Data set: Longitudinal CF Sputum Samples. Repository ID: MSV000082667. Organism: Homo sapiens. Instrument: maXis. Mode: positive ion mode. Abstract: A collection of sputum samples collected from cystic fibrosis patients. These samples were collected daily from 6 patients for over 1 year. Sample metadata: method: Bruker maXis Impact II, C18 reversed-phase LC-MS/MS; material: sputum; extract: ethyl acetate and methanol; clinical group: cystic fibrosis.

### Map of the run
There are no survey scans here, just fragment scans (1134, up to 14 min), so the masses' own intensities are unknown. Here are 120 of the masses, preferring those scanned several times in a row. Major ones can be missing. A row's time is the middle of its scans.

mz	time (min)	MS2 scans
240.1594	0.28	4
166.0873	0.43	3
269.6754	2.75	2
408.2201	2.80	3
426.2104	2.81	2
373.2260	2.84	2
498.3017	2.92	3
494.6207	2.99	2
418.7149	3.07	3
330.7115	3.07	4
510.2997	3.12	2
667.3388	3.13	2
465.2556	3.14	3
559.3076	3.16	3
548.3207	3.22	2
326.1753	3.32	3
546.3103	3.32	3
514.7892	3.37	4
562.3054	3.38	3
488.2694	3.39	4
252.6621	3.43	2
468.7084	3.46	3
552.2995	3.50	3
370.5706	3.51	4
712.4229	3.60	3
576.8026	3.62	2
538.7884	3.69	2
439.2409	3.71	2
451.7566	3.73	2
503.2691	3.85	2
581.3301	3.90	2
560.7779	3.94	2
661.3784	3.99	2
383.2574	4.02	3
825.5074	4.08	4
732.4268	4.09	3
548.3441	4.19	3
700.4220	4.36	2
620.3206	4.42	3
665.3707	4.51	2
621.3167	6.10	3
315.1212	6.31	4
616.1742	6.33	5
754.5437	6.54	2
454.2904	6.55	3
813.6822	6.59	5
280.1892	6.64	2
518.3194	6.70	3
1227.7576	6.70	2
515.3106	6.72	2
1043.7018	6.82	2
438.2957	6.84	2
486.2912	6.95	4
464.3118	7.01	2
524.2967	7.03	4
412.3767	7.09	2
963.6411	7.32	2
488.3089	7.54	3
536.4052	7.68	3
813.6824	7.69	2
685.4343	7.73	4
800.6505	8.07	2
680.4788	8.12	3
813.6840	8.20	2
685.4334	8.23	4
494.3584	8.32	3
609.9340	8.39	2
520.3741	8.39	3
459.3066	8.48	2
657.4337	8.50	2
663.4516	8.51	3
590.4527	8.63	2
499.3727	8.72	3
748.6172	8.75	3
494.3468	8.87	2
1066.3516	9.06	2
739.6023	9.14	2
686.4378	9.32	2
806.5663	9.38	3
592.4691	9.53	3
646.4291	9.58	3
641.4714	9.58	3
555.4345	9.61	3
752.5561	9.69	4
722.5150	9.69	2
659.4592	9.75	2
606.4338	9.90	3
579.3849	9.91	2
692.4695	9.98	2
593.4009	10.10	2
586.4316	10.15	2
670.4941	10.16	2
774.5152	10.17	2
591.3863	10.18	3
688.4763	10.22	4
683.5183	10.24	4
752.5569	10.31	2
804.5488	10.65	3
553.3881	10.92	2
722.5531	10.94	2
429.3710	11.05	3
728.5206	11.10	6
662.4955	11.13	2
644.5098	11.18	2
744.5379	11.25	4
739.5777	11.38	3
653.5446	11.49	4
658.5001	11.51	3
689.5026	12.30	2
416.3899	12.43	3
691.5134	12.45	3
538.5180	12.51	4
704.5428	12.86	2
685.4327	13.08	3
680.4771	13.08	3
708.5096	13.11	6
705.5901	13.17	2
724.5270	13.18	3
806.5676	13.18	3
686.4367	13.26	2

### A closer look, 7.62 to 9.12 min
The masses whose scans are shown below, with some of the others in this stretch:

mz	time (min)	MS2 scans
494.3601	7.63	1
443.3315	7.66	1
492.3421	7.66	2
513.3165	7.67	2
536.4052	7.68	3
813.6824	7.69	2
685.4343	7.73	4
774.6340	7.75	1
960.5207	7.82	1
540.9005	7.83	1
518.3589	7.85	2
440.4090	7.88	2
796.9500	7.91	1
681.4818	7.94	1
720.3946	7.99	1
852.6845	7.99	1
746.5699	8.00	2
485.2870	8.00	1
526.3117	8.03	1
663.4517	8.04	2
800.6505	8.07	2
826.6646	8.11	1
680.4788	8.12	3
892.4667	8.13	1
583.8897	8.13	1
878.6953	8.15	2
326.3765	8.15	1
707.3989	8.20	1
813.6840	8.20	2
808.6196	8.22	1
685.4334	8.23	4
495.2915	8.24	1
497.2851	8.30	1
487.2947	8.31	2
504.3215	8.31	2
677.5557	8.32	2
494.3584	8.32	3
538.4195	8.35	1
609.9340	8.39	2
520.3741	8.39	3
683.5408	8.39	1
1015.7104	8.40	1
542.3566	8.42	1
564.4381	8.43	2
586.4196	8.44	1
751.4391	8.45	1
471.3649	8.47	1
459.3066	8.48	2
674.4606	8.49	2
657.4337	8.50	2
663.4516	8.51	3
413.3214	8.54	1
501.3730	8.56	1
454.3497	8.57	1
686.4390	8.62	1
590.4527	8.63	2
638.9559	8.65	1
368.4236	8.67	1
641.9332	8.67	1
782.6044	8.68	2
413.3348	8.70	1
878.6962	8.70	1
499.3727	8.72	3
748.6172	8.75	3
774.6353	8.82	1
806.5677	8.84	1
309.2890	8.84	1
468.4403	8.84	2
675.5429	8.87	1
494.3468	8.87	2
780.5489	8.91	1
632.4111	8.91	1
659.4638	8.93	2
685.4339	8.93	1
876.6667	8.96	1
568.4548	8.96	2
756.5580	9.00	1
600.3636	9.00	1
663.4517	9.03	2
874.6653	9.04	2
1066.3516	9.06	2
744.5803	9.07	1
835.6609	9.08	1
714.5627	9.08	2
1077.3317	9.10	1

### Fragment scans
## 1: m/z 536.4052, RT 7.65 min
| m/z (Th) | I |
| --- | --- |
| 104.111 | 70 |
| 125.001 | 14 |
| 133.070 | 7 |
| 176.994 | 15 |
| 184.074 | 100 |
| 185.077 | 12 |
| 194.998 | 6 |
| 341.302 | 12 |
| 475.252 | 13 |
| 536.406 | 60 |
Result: Ion C28H59NO6P+, likely [M+H]+ of C28H58NO6P; structure open.
Peak formulas, by exact mass:
536.406: precursor
341.302: C21H41O3+
176.994: C5H6O5P+
125.001: C2H6O4P+

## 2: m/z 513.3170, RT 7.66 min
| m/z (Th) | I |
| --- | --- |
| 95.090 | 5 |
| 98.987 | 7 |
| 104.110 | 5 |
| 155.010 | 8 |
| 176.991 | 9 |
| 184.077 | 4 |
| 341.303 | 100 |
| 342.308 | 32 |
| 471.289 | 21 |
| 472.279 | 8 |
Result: Likely the lipid LPG 18:0 (C24H49O9P, [M+H]+). A better scan would help confirm this.
Peak formulas, by exact mass:
341.303: C21H41O3+
155.010: C3H8O5P+

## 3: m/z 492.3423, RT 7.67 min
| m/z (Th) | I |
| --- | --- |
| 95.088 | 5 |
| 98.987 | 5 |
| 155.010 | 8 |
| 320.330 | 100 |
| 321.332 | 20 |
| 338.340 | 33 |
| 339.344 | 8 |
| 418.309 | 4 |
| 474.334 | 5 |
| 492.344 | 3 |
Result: Likely the lipid LPE O-20:2 (C25H50NO6P, [M+H]+).
Peak formulas, by exact mass:
492.344: precursor
474.334: C25H49NO5P+ loss of H2O
418.309: C22H45NO4P+ loss of C3H6O2
338.340: C22H44NO+
320.330: C22H42N+
155.010: C3H8O5P+

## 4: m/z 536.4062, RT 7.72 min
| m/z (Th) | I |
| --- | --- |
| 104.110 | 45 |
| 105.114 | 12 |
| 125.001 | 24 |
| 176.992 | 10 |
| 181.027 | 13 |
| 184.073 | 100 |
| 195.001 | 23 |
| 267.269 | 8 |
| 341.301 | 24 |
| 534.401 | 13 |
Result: Ion C28H59NO6P+, likely [M+H]+ of C28H58NO6P; structure open.

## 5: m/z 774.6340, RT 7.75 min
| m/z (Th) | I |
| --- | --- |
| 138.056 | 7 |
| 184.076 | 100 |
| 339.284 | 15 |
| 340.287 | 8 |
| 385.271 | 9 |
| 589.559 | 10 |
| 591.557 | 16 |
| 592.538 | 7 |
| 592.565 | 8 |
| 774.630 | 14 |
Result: Likely the lipid PC O-36:1 (C44H88NO7P, [M+H]+).
Peak formulas, by exact mass:
774.630: precursor
592.565: C38H74NO3+
592.538: C34H75NO4P+
184.076: C12H10NO+

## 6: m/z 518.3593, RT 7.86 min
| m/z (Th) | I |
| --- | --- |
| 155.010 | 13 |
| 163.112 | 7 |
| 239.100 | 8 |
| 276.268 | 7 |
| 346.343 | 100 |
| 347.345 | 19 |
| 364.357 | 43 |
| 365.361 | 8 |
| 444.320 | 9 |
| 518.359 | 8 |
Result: Tentative composition C27H53NO6P+. A better scan would help confirm this.

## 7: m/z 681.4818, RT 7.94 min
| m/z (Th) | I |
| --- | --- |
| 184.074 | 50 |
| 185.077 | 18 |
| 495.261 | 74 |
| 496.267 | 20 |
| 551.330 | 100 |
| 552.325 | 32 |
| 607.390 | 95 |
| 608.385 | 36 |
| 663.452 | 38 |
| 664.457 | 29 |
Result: Tentative composition C42H67NO4P+. What was isolated is the M+1 isotope of that ion.

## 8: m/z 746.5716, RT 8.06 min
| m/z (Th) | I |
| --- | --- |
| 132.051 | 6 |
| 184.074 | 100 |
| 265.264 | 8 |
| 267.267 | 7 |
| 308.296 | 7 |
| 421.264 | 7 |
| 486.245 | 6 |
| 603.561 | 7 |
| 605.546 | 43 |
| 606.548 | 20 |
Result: Tentative composition C41H81NO8P+. Class: Glycerophospholipids.
Peak formulas, by exact mass:
605.546: C39H73O4+
308.296: C20H38NO+
267.267: C18H35O+
184.074: C5H15NO4P+

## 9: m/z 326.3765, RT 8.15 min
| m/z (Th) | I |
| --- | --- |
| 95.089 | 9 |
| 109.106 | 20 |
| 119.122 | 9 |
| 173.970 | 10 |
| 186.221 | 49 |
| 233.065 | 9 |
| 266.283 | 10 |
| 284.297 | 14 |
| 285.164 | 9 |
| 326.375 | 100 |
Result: Tentative composition C22H48N+.

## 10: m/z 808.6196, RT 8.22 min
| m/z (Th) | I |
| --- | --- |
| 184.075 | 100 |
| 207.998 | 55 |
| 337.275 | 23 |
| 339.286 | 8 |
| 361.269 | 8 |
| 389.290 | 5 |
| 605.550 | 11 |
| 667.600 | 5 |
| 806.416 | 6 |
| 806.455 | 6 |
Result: Tentative composition C47H87NO7P+. Class: Glycerophospholipids.
Peak formulas, by exact mass:
667.600: C45H79O3+
605.550: C39H73O4+
339.286: C21H39O3+
184.075: C12H10NO+

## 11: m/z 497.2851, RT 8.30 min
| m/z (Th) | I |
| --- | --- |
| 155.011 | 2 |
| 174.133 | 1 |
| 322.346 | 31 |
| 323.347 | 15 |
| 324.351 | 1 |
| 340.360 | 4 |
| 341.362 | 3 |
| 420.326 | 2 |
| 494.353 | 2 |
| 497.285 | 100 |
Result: Tentative composition C28H42NaO6+. Another ion of the same compound would help confirm this.

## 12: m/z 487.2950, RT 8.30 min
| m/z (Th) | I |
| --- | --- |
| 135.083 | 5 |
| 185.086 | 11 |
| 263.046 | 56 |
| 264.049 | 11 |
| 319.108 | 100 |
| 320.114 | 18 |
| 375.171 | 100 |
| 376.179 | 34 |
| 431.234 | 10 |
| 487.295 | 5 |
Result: [M+H]+ of C29H43O4P; best candidate, uncertain: CC(C)(C)c1cc2c(c(C(C)(C)C)c1)OP(=O)(O)Oc1c(cc(C(C)(C)C)cc1C(C)(C)C)C2. Class: Organic phosphoric acids and derivatives.
Ranked candidates for C29H43O4P [M+H]+:
51% CC(C)(C)c1cc2c(c(C(C)(C)C)c1)OP(=O)(O)Oc1c(cc(C(C)(C)C)cc1C(C)(C)C)C2
4% CC(C)(C)c1ccc2c(C(C)(C)C)c1Cc1c(C(C)(C)C)ccc(c1C(C)(C)C)OP(=O)(O)O2
4% COP1(=O)Oc2c(cc(C(C)(C)C)cc2C(C)(C)C)-c2cc(C(C)(C)C)cc(C(C)(C)C)c2O1
4% CC(C)(C)c1cc2c(c(C(C)(C)C)c1)Cc1c(cc(C(C)(C)C)cc1C(C)(C)C)OP(=O)(O)O2
37% something else
Peak formulas, by exact mass:
431.234: C25H36O4P+ loss of C4H8
375.171: C21H28O4P+
319.108: C17H20O4P+
263.046: C13H12O4P+

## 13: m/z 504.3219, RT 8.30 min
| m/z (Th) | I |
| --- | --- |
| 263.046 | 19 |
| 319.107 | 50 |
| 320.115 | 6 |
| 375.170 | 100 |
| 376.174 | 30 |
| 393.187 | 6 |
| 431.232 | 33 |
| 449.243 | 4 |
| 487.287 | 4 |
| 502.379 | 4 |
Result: Appears at about the same time as scan 12, and the two masses fit one molecule, C29H43O4P, as [M+H]+ there and [M+NH4]+ here. So this ion is probably C29H47NO4P+.
Ranked candidates for C29H43O4P [M+NH4]+:
49% CC(C)(C)c1cc2c(c(C(C)(C)C)c1)OP(=O)(O)Oc1c(cc(C(C)(C)C)cc1C(C)(C)C)C2
51% something else
Peak formulas, by exact mass:
431.232: C25H36O4P+ loss of C4H11N
375.170: C21H28O4P+
319.107: C17H20O4P+

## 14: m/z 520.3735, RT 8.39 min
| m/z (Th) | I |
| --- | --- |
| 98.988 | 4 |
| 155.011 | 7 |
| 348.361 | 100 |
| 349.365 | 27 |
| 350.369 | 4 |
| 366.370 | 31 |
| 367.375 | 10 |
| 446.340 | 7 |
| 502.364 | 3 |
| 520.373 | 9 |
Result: Ion formula C27H55NO6P+; adduct and structure open. Class: Glycerophospholipids.
Peak formulas, by exact mass:
520.373: precursor
446.340: C24H49NO4P+ loss of C3H6O2
366.370: C24H48NO+
348.361: C24H46N+

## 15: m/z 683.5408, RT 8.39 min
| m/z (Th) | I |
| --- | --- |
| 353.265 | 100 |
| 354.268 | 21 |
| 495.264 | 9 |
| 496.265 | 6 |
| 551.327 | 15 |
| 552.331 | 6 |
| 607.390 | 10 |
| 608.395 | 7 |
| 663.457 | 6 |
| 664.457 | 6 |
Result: Ion formula C38H76NaO8+; adduct and structure open.
Peak formulas, by exact mass:
353.265: C19H38NaO4+

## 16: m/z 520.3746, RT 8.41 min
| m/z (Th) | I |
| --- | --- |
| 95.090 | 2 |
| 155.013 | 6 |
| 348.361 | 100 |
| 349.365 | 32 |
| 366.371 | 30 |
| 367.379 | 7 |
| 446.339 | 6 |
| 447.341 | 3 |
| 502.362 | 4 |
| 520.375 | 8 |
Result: Likely the lipid LPE O-22:2 (C27H54NO6P, [M+H]+).
Peak formulas, by exact mass:
520.375: precursor
502.362: C27H53NO5P+ loss of H2O
446.339: C24H49NO4P+ loss of C3H6O2
366.371: C24H48NO+
348.361: C24H46N+

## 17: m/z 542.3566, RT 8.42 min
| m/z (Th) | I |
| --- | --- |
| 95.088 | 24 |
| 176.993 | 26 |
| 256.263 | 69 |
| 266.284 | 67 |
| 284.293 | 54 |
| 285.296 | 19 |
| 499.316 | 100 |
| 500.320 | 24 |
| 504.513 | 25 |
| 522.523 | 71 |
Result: Appears at about the same time as scan 16, and the two masses fit one molecule, C27H54NO6P, as [M+H]+ there and [M+Na]+ here. A weak lead: LPE O-22:2, C27H54NO6P, [M+Na]+. A better scan would help confirm this.
Peak formulas, by exact mass:
499.316: C25H49NaO6P+ loss of C2H5N
284.293: C18H38NO+
266.284: C18H36N+
256.263: C16H34NO+

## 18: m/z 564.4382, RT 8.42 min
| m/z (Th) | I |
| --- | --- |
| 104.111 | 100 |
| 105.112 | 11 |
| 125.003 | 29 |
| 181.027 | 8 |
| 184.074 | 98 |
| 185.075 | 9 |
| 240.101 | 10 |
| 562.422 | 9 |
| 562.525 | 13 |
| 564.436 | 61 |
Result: Ion formula C30H63NO6P+; adduct and structure open.

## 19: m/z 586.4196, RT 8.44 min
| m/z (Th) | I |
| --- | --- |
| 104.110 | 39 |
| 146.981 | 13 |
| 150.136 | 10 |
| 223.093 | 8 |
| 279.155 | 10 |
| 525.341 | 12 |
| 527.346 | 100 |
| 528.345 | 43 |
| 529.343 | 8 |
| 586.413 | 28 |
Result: A weak lead: LPC O-22:1, C30H62NO6P, [M+Na]+.
Peak formulas, by exact mass:
586.413: precursor
527.346: C27H53NaO6P+ loss of C3H9N
146.981: C2H5NaO4P+

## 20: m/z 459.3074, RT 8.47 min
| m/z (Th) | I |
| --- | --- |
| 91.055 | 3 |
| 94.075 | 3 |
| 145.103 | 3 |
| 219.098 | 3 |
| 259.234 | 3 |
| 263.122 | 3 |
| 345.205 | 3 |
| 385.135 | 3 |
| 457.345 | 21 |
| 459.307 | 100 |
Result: Tentative composition C26H44NaO5+. Another ion of the same compound would help confirm this.

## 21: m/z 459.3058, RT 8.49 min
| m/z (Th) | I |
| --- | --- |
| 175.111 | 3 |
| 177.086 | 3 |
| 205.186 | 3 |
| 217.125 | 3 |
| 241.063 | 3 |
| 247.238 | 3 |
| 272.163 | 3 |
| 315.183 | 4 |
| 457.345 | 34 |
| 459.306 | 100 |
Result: Tentative composition C26H44NaO5+. Another ion of the same compound would help confirm this.

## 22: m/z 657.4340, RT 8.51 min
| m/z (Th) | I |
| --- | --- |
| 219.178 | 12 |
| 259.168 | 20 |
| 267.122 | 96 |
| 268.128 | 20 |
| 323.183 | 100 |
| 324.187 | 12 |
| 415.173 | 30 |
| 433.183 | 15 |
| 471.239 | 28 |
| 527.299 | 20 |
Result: [M+H]+ of C39H60O8; best candidate, uncertain: CC(C)(C)c1cc(CCC(=O)OCC(CO)(CO)COC(=O)CCc2cc(C(C)(C)C)c(O)c(C(C)(C)C)c2)cc(C(C)(C)C)c1O.
Ranked candidates for C39H60O8 [M+H]+:
63% CC(C)(C)c1cc(CCC(=O)OCC(CO)(CO)COC(=O)CCc2cc(C(C)(C)C)c(O)c(C(C)(C)C)c2)cc(C(C)(C)C)c1O
7% CC(C)(C)c1cc(CCC(=O)OCC(C)(COC(=O)CCc2cc(C(C)(C)C)c(O)c(C(C)(C)C)c2)C(O)O)cc(C(C)(C)C)c1O
30% something else
Peak formulas, by exact mass:
527.299: C31H43O7+
471.239: C27H35O7+
433.183: C23H29O8+
415.173: C23H27O7+
323.183: C18H27O5+
267.122: C14H19O5+
259.168: C17H23O2+

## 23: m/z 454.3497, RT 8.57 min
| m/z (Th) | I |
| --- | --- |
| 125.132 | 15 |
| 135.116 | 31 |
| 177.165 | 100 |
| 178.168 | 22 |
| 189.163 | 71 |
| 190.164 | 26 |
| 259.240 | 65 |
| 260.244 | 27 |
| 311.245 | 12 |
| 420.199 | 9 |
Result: Tentative composition C26H48NO5+.
Peak formulas, by exact mass:
259.240: C19H31+
189.163: C14H21+
135.116: C10H15+
125.132: C9H17+

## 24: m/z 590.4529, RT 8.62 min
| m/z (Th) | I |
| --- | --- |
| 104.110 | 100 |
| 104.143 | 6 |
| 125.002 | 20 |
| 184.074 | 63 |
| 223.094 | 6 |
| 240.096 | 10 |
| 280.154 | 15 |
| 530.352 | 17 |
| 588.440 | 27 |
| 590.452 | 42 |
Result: Tentative composition C32H65NO6P+.

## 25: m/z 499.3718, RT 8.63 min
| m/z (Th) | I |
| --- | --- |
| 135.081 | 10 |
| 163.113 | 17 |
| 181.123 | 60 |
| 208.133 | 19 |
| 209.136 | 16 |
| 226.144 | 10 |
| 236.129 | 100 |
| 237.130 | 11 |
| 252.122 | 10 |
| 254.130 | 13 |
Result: Low-mass fragments fit 135.081 C9H11O+.

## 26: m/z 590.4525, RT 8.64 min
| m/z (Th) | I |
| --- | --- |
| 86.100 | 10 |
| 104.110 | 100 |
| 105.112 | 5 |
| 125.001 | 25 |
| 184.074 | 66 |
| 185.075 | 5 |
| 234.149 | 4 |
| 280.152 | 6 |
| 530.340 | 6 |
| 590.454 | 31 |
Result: Tentative composition C32H65NO6P+. A better scan would help confirm this.

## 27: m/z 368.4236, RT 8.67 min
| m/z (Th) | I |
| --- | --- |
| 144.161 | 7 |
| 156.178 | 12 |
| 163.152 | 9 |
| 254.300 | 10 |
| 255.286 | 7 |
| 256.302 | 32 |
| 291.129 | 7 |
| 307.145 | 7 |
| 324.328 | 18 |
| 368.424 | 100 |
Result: Ion formula C25H54N+; adduct and structure open.

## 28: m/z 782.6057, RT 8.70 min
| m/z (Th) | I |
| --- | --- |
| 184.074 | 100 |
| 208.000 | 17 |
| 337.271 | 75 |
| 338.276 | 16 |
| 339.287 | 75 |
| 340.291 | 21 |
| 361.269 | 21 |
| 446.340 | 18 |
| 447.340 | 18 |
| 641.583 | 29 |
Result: Tentative composition C45H85NO7P+.
Peak formulas, by exact mass:
641.583: C43H77O3+
446.340: C24H49NO4P+
339.287: C21H39O3+
337.271: C21H37O3+
208.000: C5H7NO6P+
184.074: C5H15NO4P+

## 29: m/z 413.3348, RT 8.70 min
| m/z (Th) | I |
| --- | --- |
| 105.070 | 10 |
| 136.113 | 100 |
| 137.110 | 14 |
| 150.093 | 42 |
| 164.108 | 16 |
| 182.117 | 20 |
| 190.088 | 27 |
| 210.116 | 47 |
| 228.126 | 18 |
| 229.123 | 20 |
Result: Tentative composition C23H45N2O4+. A better scan would help confirm this.

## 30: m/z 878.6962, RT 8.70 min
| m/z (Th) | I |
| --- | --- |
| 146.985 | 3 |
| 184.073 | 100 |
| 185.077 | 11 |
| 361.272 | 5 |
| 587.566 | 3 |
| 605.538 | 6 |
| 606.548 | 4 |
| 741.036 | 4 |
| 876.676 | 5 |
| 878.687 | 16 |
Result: Likely the lipid PC O-44:5 (C52H96NO7P, [M+H]+).
Peak formulas, by exact mass:
878.687: precursor
361.272: C23H37O3+
184.073: C5H15NO4P+

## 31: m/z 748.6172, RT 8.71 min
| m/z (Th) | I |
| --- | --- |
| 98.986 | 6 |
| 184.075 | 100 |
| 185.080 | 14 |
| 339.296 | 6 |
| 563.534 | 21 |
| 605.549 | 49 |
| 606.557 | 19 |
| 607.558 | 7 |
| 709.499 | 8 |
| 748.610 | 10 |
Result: Ion C42H87NO7P+, likely [M+H]+ of C42H86NO7P; structure open. Class: Glycerophospholipids.
Peak formulas, by exact mass:
606.557: C35H77NO4P+
605.549: C39H73O4+
563.534: C37H71O3+

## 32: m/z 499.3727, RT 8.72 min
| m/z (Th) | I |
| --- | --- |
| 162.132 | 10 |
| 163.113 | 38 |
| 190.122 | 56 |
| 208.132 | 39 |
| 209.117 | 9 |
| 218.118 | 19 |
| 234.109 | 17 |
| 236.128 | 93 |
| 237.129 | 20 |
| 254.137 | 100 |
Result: Tentative composition C27H51N2O6+.
Peak formulas, by exact mass:
254.137: C13H20NO4+
236.128: C13H18NO3+
218.118: C13H16NO2+
209.117: C12H17O3+
208.132: C12H18NO2+
190.122: C12H16NO+

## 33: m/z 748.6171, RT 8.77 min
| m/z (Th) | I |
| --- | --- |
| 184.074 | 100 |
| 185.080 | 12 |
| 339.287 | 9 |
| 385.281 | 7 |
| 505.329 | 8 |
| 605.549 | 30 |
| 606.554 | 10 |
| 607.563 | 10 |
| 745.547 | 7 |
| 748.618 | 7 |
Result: ether phosphatidylcholine; PC O-34:0; C42H86NO7P; [M+H]+.
Peak formulas, by exact mass:
748.618: precursor
607.563: C39H75O4+
605.549: C39H73O4+
339.287: C21H39O3+

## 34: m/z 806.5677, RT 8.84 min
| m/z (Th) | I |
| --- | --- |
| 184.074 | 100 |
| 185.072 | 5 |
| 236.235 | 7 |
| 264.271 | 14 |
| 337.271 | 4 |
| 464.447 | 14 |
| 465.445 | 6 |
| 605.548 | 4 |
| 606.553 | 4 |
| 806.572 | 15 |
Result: Fragments are those of a phosphatidylcholine. Mass fits PC 38:6, C46H80NO8P, as [M+H]+.
Peak formulas, by exact mass:
605.548: C39H73O4+
465.445: C34H57+
464.447: C30H58NO2+
337.271: C21H37O3+
236.235: C16H30N+

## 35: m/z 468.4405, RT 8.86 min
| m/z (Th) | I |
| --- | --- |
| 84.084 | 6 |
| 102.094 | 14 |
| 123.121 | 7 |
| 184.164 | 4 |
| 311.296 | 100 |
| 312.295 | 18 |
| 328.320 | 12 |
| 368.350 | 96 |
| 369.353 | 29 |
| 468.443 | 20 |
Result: [M+H]+ of C29H57NO3; a weak lead is CCCCCCCCCCCCCCCCCC(=O)OCCN1C(C)(C)CC(O)CC1(C)C or something close to it. Class: Fatty Acyls.
Peak formulas, by exact mass:
468.443: precursor
368.350: C23H46NO2+
328.320: C20H42NO2+
311.296: C20H39O2+

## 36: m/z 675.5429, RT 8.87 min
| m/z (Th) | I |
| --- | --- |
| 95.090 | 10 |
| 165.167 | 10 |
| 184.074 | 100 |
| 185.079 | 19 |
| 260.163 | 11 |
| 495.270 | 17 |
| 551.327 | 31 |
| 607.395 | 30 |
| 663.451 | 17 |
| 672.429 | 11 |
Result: Level 3: SM 32:1;O2 | C37H75N2O6P | [M+H]+.
Peak formulas, by exact mass:
260.163: C16H22NO2+

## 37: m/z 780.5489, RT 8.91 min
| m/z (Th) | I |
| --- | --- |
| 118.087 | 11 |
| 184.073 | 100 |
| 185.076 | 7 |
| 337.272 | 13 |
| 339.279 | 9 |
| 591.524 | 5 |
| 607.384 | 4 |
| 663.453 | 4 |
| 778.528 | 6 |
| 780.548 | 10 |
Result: Level 3: PC 36:5 | C44H78NO8P | [M+H]+.
Peak formulas, by exact mass:
780.548: precursor
663.453: C42H64O4P+
337.272: C21H37O3+
184.073: C5H15NO4P+
118.087: C5H12NO2+

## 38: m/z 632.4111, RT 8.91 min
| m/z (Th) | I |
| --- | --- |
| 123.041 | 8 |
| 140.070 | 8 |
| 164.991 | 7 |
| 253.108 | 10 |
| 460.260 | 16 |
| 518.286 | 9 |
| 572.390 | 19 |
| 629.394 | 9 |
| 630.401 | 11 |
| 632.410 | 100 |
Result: Mass differences fit C2H4O2 to 572.390.

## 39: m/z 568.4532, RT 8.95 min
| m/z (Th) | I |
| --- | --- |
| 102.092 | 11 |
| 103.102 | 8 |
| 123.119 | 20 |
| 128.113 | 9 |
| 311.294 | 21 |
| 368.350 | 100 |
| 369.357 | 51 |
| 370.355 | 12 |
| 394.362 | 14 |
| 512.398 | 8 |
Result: Ion C33H62NO6+, likely [M+H]+ of C33H61NO6; structure open. A better scan would help confirm this.
Ranked candidates for C33H61NO6 [M+H]+:
16% CCCCCCCCCCCCCCCCCC(=O)OCCN1C(C)(C)CC(OC(=O)CCC(=O)O)CC1(C)C (in silico)
84% something else
Peak formulas, by exact mass:
368.350: C23H46NO2+
311.294: C20H39O2+
102.092: C5H12NO+

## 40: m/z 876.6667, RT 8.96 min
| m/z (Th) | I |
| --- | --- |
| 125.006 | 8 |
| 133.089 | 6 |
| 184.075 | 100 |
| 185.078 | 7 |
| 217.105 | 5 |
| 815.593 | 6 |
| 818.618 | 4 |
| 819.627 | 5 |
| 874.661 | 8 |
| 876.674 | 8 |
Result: A weak lead: PC 40:1;O2, C48H94NO10P, [M+H]+.
Peak formulas, by exact mass:
876.674: precursor
217.105: C10H17O5+
184.075: C12H10NO+

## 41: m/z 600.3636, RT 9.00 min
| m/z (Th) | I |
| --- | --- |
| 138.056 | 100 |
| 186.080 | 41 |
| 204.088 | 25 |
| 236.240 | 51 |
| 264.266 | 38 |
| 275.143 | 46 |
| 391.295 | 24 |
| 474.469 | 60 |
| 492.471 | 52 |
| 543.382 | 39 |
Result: Low-mass fragments fit 138.056 C7H8NO2+.

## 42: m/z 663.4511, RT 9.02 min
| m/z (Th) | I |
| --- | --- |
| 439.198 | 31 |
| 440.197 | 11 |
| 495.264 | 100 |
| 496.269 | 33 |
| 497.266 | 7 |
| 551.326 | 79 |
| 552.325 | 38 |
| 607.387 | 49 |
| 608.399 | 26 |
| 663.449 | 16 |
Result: Likely Tris(2,4-di-tert-butylphenyl)phosphate, CC(C)(C)c1ccc(OP(=O)(Oc2ccc(C(C)(C)C)cc2C(C)(C)C)Oc2ccc(C(C)(C)C)cc2C(C)(C)C)c(C(C)(C)C)c1 or a close isomer (C42H63O4P, [M+H]+). Class: Organic phosphoric acids and derivatives.
Ranked candidates for C42H63O4P [M+H]+:
41% Tris(2,4-di-tert-butylphenyl)phosphate, CC(C)(C)c1ccc(OP(=O)(Oc2ccc(C(C)(C)C)cc2C(C)(C)C)Oc2ccc(C(C)(C)C)cc2C(C)(C)C)c(C(C)(C)C)c1
59% something else
Peak formulas, by exact mass:
663.449: precursor
607.387: C38H56O4P+ loss of C4H8
551.326: C34H48O4P+
495.264: C30H40O4P+

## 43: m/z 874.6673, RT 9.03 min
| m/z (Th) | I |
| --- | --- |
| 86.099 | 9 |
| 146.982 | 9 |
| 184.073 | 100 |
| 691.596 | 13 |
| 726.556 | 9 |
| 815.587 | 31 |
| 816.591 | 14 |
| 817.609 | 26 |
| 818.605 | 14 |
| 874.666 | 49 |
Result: Ion C52H93NO7P+, likely [M+H]+ of C52H92NO7P; structure open. Class: Glycerophospholipids.
Peak formulas, by exact mass:
874.666: precursor
818.605: C48H85NO7P+ loss of C4H8
817.609: C49H86O7P+ loss of C3H7N
815.587: C49H84O7P+ loss of C3H9N
726.556: C45H77NO4P+
184.073: C5H15NO4P+

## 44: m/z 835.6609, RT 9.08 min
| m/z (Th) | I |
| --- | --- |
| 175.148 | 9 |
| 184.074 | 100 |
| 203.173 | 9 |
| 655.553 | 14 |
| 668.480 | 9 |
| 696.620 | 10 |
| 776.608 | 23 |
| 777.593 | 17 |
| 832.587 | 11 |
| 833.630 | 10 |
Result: Ion formula C47H93N2NaO6P+; adduct and structure open. Class: Sphingolipids. A better scan would help confirm this.
Peak formulas, by exact mass:
175.148: C13H19+

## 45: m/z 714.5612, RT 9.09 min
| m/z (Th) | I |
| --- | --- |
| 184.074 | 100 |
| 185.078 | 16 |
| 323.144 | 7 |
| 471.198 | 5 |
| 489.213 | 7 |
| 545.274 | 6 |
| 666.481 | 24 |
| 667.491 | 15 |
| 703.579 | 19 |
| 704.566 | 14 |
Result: Candidate ion formulas, none certain: C44H76NO6+, score 0.08.

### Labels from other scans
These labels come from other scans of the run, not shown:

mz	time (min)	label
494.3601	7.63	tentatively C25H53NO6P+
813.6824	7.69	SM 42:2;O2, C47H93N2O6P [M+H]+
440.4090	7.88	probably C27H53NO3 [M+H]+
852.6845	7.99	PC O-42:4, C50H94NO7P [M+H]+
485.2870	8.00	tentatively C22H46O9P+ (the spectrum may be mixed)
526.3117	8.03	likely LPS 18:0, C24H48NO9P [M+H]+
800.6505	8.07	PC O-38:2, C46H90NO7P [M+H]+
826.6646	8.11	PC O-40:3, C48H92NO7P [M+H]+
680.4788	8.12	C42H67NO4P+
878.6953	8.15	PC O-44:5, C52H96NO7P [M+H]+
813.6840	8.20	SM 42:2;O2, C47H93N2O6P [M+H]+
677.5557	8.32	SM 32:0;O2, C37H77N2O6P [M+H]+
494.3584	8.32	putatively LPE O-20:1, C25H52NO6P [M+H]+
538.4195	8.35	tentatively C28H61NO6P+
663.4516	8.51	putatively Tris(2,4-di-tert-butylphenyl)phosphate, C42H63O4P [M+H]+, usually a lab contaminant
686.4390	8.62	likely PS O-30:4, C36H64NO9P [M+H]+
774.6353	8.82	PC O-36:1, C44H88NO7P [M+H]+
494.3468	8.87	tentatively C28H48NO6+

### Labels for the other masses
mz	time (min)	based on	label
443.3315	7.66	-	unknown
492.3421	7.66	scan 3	likely LPE O-20:2, C25H50NO6P [M+H]+
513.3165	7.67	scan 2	likely LPG 18:0, C24H49O9P [M+H]+
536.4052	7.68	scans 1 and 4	probably C28H58NO6P [M+H]+
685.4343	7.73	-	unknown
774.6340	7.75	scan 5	likely PC O-36:1, C44H88NO7P [M+H]+
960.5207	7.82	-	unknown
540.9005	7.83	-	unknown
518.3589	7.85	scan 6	tentatively C27H53NO6P+
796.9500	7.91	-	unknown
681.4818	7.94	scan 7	perhaps an isotope peak of C42H67NO4P+
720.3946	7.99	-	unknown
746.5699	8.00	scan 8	tentatively C41H81NO8P+
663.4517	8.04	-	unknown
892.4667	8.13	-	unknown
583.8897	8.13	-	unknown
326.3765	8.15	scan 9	tentatively C22H48N+
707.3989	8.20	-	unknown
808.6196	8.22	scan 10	tentatively C47H87NO7P+
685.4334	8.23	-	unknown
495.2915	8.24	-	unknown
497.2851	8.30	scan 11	tentatively C28H42NaO6+
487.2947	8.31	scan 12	tentatively CC(C)(C)c1cc2c(c(C(C)(C)C)c1)OP(=O)(O)Oc1c(cc(C(C)(C)C)cc1C(C)(C)C)C2, C29H43O4P [M+H]+, usually a lab contaminant
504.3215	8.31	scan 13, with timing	probably [M+NH4]+ of the molecule that gives 487.2947 (C29H43O4P), usually a lab contaminant
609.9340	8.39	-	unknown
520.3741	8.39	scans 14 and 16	likely LPE O-22:2, C27H54NO6P [M+H]+
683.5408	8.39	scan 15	C38H76NaO8+
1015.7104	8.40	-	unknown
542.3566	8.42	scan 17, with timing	probably [M+Na]+ of the molecule that gives 520.3741 (likely LPE O-22:2)
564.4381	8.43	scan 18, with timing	probably [M+H]+ of the molecule that gives 586.4196 (tentatively LPC O-22:1)
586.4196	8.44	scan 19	tentatively LPC O-22:1, C30H62NO6P [M+Na]+
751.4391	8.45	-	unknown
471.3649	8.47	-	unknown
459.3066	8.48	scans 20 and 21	tentatively C26H44NaO5+
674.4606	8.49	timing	probably [M+NH4]+ of the molecule that gives 657.4337 (C39H60O8), usually a lab contaminant
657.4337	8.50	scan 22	tentatively CC(C)(C)c1cc(CCC(=O)OCC(CO)(CO)COC(=O)CCc2cc(C(C)(C)C)c(O)c(C(C)(C)C)c2)cc(C(C)(C)C)c1O, C39H60O8 [M+H]+, usually a lab contaminant
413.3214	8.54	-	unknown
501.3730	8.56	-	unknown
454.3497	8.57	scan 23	tentatively C26H48NO5+
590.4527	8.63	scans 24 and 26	tentatively C32H65NO6P+
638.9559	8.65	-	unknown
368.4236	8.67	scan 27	probably C25H54N+
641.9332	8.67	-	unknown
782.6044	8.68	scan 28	tentatively C45H85NO7P+
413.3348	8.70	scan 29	tentatively C23H45N2O4+
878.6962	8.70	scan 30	likely PC O-44:5, C52H96NO7P [M+H]+
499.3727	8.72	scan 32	tentatively C27H51N2O6+
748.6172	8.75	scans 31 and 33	PC O-34:0, C42H86NO7P [M+H]+
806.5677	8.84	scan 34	PC 38:6, C46H80NO8P [M+H]+
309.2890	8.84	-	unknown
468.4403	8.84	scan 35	tentatively CCCCCCCCCCCCCCCCCC(=O)OCCN1C(C)(C)CC(O)CC1(C)C or an isomer, C29H57NO3 [M+H]+, usually a lab contaminant
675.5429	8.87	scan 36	SM 32:1;O2, C37H75N2O6P [M+H]+
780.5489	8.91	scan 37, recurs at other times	PC 36:5, C44H78NO8P [M+H]+ (perhaps background, or a peak's tail)
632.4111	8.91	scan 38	unknown
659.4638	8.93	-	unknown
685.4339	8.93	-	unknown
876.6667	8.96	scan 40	tentatively PC 40:1;O2, C48H94NO10P [M+H]+
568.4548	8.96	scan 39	probably C33H61NO6 [M+H]+
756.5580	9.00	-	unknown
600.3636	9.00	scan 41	unknown
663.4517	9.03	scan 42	likely Tris(2,4-di-tert-butylphenyl)phosphate or an isomer, C42H63O4P [M+H]+, usually a lab contaminant
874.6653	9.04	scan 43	probably C52H92NO7P [M+H]+
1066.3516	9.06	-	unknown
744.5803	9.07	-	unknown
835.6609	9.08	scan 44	probably C47H93N2NaO6P+
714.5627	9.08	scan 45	unknown
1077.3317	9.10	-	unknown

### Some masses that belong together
- At 8.31 min, 2 masses probably come from one molecule, tentatively CC(C)(C)c1cc2c(c(C(C)(C)C)c1)OP(=O)(O)Oc1c(cc(C(C)(C)C)cc1C(C)(C)C)C2 (C29H43O4P), usually a lab contaminant: 487.2947 [M+H]+ and 504.3215 [M+NH4]+.
- At 8.39 min, 2 masses probably come from one molecule, likely LPE O-22:2 (C27H54NO6P): 520.3741 [M+H]+ and 542.3566 [M+Na]+.
- At 8.44 min, 2 masses probably come from one molecule, tentatively LPC O-22:1 (C30H62NO6P): 586.4196 [M+Na]+ and 564.4381 [M+H]+.
- At 8.50 min, 2 masses probably come from one molecule, tentatively CC(C)(C)c1cc(CCC(=O)OCC(CO)(CO)COC(=O)CCc2cc(C(C)(C)C)c(O)c(C(C)(C)C)c2)cc(C(C)(C)C)c1O (C39H60O8), usually a lab contaminant: 657.4337 [M+H]+ and 674.4606 [M+NH4]+.